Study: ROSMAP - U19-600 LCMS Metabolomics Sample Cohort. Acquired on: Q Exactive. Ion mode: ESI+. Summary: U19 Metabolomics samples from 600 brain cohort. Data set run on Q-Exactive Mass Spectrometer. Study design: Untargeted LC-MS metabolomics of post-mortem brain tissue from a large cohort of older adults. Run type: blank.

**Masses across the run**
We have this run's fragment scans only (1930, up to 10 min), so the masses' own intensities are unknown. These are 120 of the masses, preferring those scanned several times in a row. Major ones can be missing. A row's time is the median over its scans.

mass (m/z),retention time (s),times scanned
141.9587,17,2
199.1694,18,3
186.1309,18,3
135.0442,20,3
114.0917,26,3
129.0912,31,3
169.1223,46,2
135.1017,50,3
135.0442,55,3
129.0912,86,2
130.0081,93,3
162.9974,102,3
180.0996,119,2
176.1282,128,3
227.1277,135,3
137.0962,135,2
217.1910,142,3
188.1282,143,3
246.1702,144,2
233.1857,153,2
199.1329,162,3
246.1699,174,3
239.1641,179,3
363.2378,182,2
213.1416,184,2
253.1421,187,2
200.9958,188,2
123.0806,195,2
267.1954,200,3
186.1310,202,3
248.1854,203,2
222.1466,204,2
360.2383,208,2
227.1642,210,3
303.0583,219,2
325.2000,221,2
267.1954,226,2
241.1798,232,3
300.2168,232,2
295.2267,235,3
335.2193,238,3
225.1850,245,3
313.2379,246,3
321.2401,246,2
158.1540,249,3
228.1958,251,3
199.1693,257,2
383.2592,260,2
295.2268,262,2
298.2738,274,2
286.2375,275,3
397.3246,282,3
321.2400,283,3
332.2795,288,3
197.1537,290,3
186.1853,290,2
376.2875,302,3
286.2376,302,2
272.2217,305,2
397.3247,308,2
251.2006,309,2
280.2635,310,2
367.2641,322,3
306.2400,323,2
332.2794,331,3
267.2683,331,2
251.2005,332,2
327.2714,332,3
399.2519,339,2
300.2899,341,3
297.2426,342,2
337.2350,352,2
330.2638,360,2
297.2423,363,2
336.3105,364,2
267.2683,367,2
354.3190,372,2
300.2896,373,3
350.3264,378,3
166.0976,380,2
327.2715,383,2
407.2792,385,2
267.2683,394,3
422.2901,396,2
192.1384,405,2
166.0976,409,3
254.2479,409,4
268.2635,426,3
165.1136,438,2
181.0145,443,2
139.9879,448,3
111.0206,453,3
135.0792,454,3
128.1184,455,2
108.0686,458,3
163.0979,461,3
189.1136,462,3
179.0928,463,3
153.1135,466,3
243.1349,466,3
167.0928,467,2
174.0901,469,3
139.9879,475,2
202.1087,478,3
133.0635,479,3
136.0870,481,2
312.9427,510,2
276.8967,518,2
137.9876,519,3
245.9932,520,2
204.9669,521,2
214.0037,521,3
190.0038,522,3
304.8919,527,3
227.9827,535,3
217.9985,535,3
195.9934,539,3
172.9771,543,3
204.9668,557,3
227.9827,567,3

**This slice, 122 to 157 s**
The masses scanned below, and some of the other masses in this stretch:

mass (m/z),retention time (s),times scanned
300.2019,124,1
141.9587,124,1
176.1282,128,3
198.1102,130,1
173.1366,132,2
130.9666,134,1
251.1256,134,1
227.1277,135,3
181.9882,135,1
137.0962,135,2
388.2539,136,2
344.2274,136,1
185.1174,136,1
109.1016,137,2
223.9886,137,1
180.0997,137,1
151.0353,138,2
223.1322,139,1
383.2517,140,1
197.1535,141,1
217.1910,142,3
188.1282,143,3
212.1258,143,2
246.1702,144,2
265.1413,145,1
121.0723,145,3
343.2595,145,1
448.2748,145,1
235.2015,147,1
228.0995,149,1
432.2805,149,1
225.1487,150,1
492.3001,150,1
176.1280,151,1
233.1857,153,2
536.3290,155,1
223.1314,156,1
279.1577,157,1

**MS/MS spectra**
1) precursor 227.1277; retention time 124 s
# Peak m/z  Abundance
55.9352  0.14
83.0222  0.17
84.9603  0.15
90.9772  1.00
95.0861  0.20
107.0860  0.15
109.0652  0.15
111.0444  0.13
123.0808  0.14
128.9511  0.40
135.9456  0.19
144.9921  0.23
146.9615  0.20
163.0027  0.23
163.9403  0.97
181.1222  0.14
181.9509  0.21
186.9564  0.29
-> Best ion formula, uncertain: C12H19O4+. Some main peaks are unassigned, so the spectrum may be mixed.

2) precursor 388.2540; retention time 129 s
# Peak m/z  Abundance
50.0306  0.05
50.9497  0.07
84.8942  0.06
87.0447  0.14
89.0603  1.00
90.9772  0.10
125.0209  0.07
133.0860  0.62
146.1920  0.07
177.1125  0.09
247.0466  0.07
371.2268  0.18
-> [M+NH4]+ of C16H34O9, probably Octaethylene glycol, OCCOCCOCCOCCOCCOCCOCCOCCO. Likely class: Organooxygen compounds.
Ranked candidates for C16H34O9 [M+NH4]+: Octaethylene glycol, OCCOCCOCCOCCOCCOCCOCCOCCO, p=0.88; none of these, p=0.12
Peak formulas, by exact mass: m/z 87.0447 C4H7O2+; m/z 89.0603 C4H9O2+ (*CCOCCO); m/z 133.0860 C6H13O3+ (*CCOCCOCCO); m/z 177.1125 C8H17O4+ (*CCOCCOCCOCCO)

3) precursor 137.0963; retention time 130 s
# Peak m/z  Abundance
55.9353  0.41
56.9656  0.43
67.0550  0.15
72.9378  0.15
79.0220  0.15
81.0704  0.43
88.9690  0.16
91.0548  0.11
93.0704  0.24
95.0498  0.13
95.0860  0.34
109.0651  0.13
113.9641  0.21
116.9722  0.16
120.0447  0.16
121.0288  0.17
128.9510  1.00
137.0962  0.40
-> C9H13O+; most likely C9H12O as [M+H]+. No structure assigned. Some main peaks are unassigned, so the spectrum may be mixed.

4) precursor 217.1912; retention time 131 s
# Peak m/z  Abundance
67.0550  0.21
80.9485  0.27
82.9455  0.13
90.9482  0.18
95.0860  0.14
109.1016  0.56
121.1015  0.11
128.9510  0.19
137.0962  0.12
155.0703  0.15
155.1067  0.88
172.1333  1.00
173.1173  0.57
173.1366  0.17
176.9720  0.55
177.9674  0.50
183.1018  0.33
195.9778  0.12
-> Best ion formula, uncertain: C11H25N2O2+. Another ion of the same compound would help confirm this. Some main peaks are unassigned, so the spectrum may be mixed.

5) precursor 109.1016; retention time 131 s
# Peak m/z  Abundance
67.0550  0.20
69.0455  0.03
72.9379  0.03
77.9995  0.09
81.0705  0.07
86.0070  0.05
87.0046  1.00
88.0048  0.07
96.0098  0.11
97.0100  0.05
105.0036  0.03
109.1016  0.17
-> Ion formula C8H13+; adduct and structure open. A better scan would help confirm this. Some main peaks are unassigned, so the spectrum may be mixed.

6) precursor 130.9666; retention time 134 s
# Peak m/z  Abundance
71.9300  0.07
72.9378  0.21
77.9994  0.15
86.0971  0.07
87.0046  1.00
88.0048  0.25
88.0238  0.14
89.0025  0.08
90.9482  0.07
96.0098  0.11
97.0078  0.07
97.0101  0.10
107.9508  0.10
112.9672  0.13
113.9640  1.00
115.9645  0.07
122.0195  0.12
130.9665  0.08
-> Reads as iron adduct ion (FeC2H5NO2+). A better scan would help confirm this.

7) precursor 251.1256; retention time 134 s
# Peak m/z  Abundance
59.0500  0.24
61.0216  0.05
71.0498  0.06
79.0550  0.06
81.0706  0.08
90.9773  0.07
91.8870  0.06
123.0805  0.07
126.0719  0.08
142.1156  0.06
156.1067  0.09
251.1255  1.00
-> Best ion formula, uncertain: C12H20NaO4+. A better scan would help confirm this.
Peak formulas, by exact mass: m/z 59.0500 C3H7O+; m/z 71.0498 C4H7O+; m/z 79.0550 C6H7+; m/z 81.0706 C6H9+; m/z 123.0805 C8H11O+; m/z 251.1255 C12H20NaO4+ (precursor)

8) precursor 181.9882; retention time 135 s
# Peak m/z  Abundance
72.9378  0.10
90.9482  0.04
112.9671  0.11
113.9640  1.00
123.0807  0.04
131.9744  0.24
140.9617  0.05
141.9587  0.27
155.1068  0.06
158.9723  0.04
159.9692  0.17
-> Likely inorganic or metal-containing ion.

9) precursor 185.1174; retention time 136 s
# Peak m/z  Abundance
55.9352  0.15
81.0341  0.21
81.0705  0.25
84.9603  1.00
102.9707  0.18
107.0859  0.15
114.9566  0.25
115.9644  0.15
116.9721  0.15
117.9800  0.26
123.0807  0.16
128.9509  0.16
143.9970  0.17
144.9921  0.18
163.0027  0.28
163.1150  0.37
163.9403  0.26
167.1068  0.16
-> C10H17O3+; most likely C10H16O3 as [M+H]+. No structure assigned. Some main peaks are unassigned, so the spectrum may be mixed.

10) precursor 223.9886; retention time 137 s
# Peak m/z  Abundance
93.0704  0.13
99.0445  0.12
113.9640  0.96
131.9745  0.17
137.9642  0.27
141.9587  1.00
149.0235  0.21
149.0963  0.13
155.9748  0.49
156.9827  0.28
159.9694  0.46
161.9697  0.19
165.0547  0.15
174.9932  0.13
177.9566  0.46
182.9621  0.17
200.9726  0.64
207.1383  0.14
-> Likely inorganic or metal-containing ion. A better scan would help confirm this.

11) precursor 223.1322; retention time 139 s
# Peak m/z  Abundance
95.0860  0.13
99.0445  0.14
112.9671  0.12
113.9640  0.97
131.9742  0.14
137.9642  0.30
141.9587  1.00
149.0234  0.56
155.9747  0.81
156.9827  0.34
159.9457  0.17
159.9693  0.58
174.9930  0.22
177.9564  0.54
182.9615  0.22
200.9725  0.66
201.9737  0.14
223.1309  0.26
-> Best ion formula, uncertain: C13H19O3+. A better scan would help confirm this. Some main peaks are unassigned, so the spectrum may be mixed.

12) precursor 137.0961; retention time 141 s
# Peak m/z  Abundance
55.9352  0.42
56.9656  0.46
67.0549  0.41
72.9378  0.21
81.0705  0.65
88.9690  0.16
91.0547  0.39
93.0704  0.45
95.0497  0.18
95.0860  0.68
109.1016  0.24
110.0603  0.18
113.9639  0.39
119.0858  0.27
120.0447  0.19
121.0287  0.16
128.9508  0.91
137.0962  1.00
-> Ion formula C9H13O+; adduct and structure open.
Peak formulas, by exact mass: m/z 67.0549 C5H7+; m/z 81.0705 C6H9+; m/z 91.0547 C7H7+; m/z 93.0704 C7H9+; m/z 95.0497 C6H7O+; m/z 95.0860 C7H11+; m/z 109.1016 C8H13+; m/z 119.0858 C9H11+; m/z 137.0962 C9H13O+ (precursor)

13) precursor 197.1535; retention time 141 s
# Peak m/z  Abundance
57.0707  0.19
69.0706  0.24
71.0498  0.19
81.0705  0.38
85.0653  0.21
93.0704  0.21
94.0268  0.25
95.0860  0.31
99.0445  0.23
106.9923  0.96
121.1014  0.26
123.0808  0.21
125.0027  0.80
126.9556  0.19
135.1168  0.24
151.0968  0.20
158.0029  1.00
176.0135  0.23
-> Ion formula C12H21O2+; adduct and structure open.
Peak formulas, by exact mass: m/z 57.0707 C4H9+; m/z 69.0706 C5H9+; m/z 71.0498 C4H7O+; m/z 81.0705 C6H9+; m/z 85.0653 C5H9O+; m/z 93.0704 C7H9+; m/z 95.0860 C7H11+; m/z 99.0445 C5H7O2+; m/z 121.1014 C9H13+; m/z 123.0808 C8H11O+; m/z 135.1168 C10H15+

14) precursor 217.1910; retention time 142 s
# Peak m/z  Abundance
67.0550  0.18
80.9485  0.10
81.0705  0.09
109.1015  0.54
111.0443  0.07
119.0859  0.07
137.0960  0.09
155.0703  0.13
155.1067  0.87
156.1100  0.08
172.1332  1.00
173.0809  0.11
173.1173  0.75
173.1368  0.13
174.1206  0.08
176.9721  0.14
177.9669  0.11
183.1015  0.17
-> Best ion formula, uncertain: C11H25N2O2+. Another ion of the same compound would help confirm this. Some main peaks are unassigned, so the spectrum may be mixed.

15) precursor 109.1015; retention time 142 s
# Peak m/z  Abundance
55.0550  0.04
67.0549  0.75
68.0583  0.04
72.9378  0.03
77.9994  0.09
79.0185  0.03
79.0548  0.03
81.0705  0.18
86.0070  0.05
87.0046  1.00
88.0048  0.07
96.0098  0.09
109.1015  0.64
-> Ion formula C8H13+; adduct and structure open. A better scan would help confirm this.

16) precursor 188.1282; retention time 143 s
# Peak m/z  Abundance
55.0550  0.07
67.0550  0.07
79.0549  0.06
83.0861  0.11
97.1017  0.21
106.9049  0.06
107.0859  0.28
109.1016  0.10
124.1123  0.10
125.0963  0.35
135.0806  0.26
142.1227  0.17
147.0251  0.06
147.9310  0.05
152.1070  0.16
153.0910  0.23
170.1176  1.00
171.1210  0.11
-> Tentatively 9-amino-9-oxononanoic acid, NC(=O)CCCCCCCC(=O)O (C9H17NO3, [M+H]+).
Ranked candidates for C9H17NO3 [M+H]+: 9-amino-9-oxononanoic acid, NC(=O)CCCCCCCC(=O)O, p=0.51; 8-amino-7-oxononanoic acid, CC(N)C(=O)CCCCCC(=O)O, p=0.07; 8-amino-2-methyl-8-oxooctanoic acid, CC(CCCCCC(N)=O)C(=O)O, p=0.05; none of these, p=0.37
Peak formulas, by exact mass: m/z 55.0550 C4H7+; m/z 67.0550 C5H7+; m/z 79.0549 C6H7+; m/z 83.0861 C6H11+; m/z 97.1017 C7H13+; m/z 107.0859 C8H11+; m/z 109.1016 C8H13+; m/z 124.1123 C8H14N+; m/z 125.0963 C8H13O+; m/z 135.0806 C9H11O+; m/z 142.1227 C8H16NO+; m/z 152.1070 C9H14NO+; m/z 153.0910 C9H13O2+; m/z 170.1176 C9H16NO2+

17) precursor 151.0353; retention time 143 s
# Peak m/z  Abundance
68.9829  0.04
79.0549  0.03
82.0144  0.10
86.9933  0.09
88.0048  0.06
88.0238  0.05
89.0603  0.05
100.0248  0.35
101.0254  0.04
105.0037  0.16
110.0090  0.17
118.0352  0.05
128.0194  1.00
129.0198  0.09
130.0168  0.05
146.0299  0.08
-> Reads as magnesium adduct ion (MgC5H7N2O2+).

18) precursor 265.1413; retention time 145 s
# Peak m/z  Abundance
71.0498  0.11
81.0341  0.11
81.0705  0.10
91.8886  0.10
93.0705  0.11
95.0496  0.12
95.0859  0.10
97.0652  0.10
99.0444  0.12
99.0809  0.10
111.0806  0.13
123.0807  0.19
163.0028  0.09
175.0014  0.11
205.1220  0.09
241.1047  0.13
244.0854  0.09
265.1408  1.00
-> Ion formula C13H22NaO4+; adduct and structure open. Another ion of the same compound would help confirm this.
Peak formulas, by exact mass: m/z 71.0498 C4H7O+; m/z 81.0341 C5H5O+; m/z 81.0705 C6H9+; m/z 93.0705 C7H9+; m/z 95.0496 C6H7O+; m/z 95.0859 C7H11+; m/z 97.0652 C6H9O+; m/z 99.0444 C5H7O2+; m/z 99.0809 C6H11O+; m/z 111.0806 C7H11O+; m/z 123.0807 C8H11O+; m/z 265.1408 C13H22NaO4+ (precursor)

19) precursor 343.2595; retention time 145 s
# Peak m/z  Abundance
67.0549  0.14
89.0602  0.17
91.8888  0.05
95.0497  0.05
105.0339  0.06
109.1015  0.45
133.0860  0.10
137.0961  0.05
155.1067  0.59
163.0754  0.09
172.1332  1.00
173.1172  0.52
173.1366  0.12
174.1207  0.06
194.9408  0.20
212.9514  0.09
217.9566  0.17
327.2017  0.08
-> Best ion formula, uncertain: C18H35N2O4+.
Peak formulas, by exact mass: m/z 67.0549 C5H7+; m/z 95.0497 C6H7O+; m/z 105.0339 C7H5O+; m/z 109.1015 C8H13+; m/z 137.0961 C9H13O+; m/z 155.1067 C9H15O2+; m/z 163.0754 C10H11O2+; m/z 172.1332 C9H18NO2+; m/z 173.1172 C9H17O3+

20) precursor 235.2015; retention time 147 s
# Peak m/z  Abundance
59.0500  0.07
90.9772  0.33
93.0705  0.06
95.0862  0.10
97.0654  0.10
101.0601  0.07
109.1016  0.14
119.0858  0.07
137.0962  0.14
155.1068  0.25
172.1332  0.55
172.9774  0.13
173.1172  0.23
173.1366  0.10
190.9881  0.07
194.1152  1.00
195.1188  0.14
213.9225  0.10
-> Not annotated.

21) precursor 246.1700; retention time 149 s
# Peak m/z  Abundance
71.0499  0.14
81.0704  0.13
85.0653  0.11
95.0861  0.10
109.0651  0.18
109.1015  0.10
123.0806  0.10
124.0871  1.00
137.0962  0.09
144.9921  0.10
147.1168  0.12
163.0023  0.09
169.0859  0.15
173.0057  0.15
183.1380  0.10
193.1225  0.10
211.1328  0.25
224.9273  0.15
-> Best ion formula, uncertain: C12H24NO4+.

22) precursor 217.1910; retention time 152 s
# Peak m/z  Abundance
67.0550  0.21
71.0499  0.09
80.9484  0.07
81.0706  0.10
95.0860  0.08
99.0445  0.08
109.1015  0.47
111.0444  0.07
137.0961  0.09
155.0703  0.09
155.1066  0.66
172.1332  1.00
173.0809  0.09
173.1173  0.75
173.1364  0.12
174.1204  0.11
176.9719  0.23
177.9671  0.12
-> Best ion formula, uncertain: C11H25N2O2+. Another ion of the same compound would help confirm this. Some main peaks are unassigned, so the spectrum may be mixed.

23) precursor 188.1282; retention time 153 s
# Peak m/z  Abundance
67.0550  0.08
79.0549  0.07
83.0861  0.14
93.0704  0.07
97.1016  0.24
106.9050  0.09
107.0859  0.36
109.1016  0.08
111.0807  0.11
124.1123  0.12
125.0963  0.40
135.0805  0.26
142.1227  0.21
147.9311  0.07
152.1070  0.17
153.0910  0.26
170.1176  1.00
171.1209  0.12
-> Tentatively 9-amino-9-oxononanoic acid, NC(=O)CCCCCCCC(=O)O (C9H17NO3, [M+H]+). Likely class: Fatty Acyls.
Ranked candidates for C9H17NO3 [M+H]+: 9-amino-9-oxononanoic acid, NC(=O)CCCCCCCC(=O)O, p=0.51; 8-amino-7-oxononanoic acid, CC(N)C(=O)CCCCCC(=O)O, p=0.07; 8-amino-2-methyl-8-oxooctanoic acid, CC(CCCCCC(N)=O)C(=O)O, p=0.05; none of these, p=0.37
Peak formulas, by exact mass: m/z 67.0550 C5H7+; m/z 79.0549 C6H7+; m/z 83.0861 C6H11+; m/z 93.0704 C7H9+; m/z 97.1016 C7H13+; m/z 107.0859 C8H11+; m/z 109.1016 C8H13+; m/z 111.0807 C7H11O+; m/z 124.1123 C8H14N+; m/z 125.0963 C8H13O+; m/z 135.0805 C9H11O+; m/z 142.1227 C8H16NO+; m/z 152.1070 C9H14NO+; m/z 153.0910 C9H13O2+; m/z 170.1176 C9H16NO2+

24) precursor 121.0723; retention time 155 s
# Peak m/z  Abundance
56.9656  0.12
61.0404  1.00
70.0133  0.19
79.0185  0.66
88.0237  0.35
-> Best ion formula, uncertain: C2H9N4O2+. Some main peaks are unassigned, so the spectrum may be mixed.

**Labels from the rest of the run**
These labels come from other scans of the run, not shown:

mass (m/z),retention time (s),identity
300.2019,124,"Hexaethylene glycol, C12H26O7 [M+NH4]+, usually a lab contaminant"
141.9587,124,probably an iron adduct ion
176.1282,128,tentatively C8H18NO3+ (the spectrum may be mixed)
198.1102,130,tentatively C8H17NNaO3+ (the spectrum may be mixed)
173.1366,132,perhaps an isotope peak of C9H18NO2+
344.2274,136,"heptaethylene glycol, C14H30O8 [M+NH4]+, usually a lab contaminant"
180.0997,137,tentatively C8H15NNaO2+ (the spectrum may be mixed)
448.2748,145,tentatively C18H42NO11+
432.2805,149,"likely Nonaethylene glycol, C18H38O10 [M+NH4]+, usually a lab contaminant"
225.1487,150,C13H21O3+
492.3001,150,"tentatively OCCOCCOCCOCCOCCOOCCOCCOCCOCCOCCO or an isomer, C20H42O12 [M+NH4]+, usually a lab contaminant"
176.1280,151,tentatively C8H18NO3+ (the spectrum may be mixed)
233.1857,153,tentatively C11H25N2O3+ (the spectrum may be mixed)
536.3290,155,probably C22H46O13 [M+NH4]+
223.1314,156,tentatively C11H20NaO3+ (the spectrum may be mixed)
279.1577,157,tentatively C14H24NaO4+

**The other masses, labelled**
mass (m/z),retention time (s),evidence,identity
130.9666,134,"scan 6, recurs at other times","probably an iron adduct ion (perhaps background, or a peak's tail)"
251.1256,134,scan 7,tentatively C12H20NaO4+
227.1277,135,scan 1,tentatively C12H19O4+ (the spectrum may be mixed)
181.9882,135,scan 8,probably an inorganic or metal-containing ion
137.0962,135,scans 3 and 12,probably C9H12O [M+H]+ (the spectrum may be mixed)
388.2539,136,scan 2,"likely Octaethylene glycol, C16H34O9 [M+NH4]+, usually a lab contaminant"
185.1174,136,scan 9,probably C10H16O3 [M+H]+ (the spectrum may be mixed)
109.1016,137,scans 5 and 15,probably C8H13+ (the spectrum may be mixed)
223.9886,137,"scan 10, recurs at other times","probably an inorganic or metal-containing ion (perhaps background, or a peak's tail)"
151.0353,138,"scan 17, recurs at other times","probably a magnesium adduct ion (perhaps background, or a peak's tail)"
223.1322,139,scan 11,tentatively C13H19O3+ (the spectrum may be mixed)
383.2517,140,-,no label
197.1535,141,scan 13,C12H21O2+
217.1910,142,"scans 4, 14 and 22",tentatively C11H25N2O2+ (the spectrum may be mixed)
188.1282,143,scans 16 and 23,"tentatively 9-amino-9-oxononanoic acid, C9H17NO3 [M+H]+"
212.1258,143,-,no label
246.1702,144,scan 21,tentatively C12H24NO4+
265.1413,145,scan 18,probably C13H22NaO4+
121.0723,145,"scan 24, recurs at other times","tentatively C2H9N4O2+ (the spectrum may be mixed) (perhaps background, or a peak's tail)"
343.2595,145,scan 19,tentatively C18H35N2O4+
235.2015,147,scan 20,no label
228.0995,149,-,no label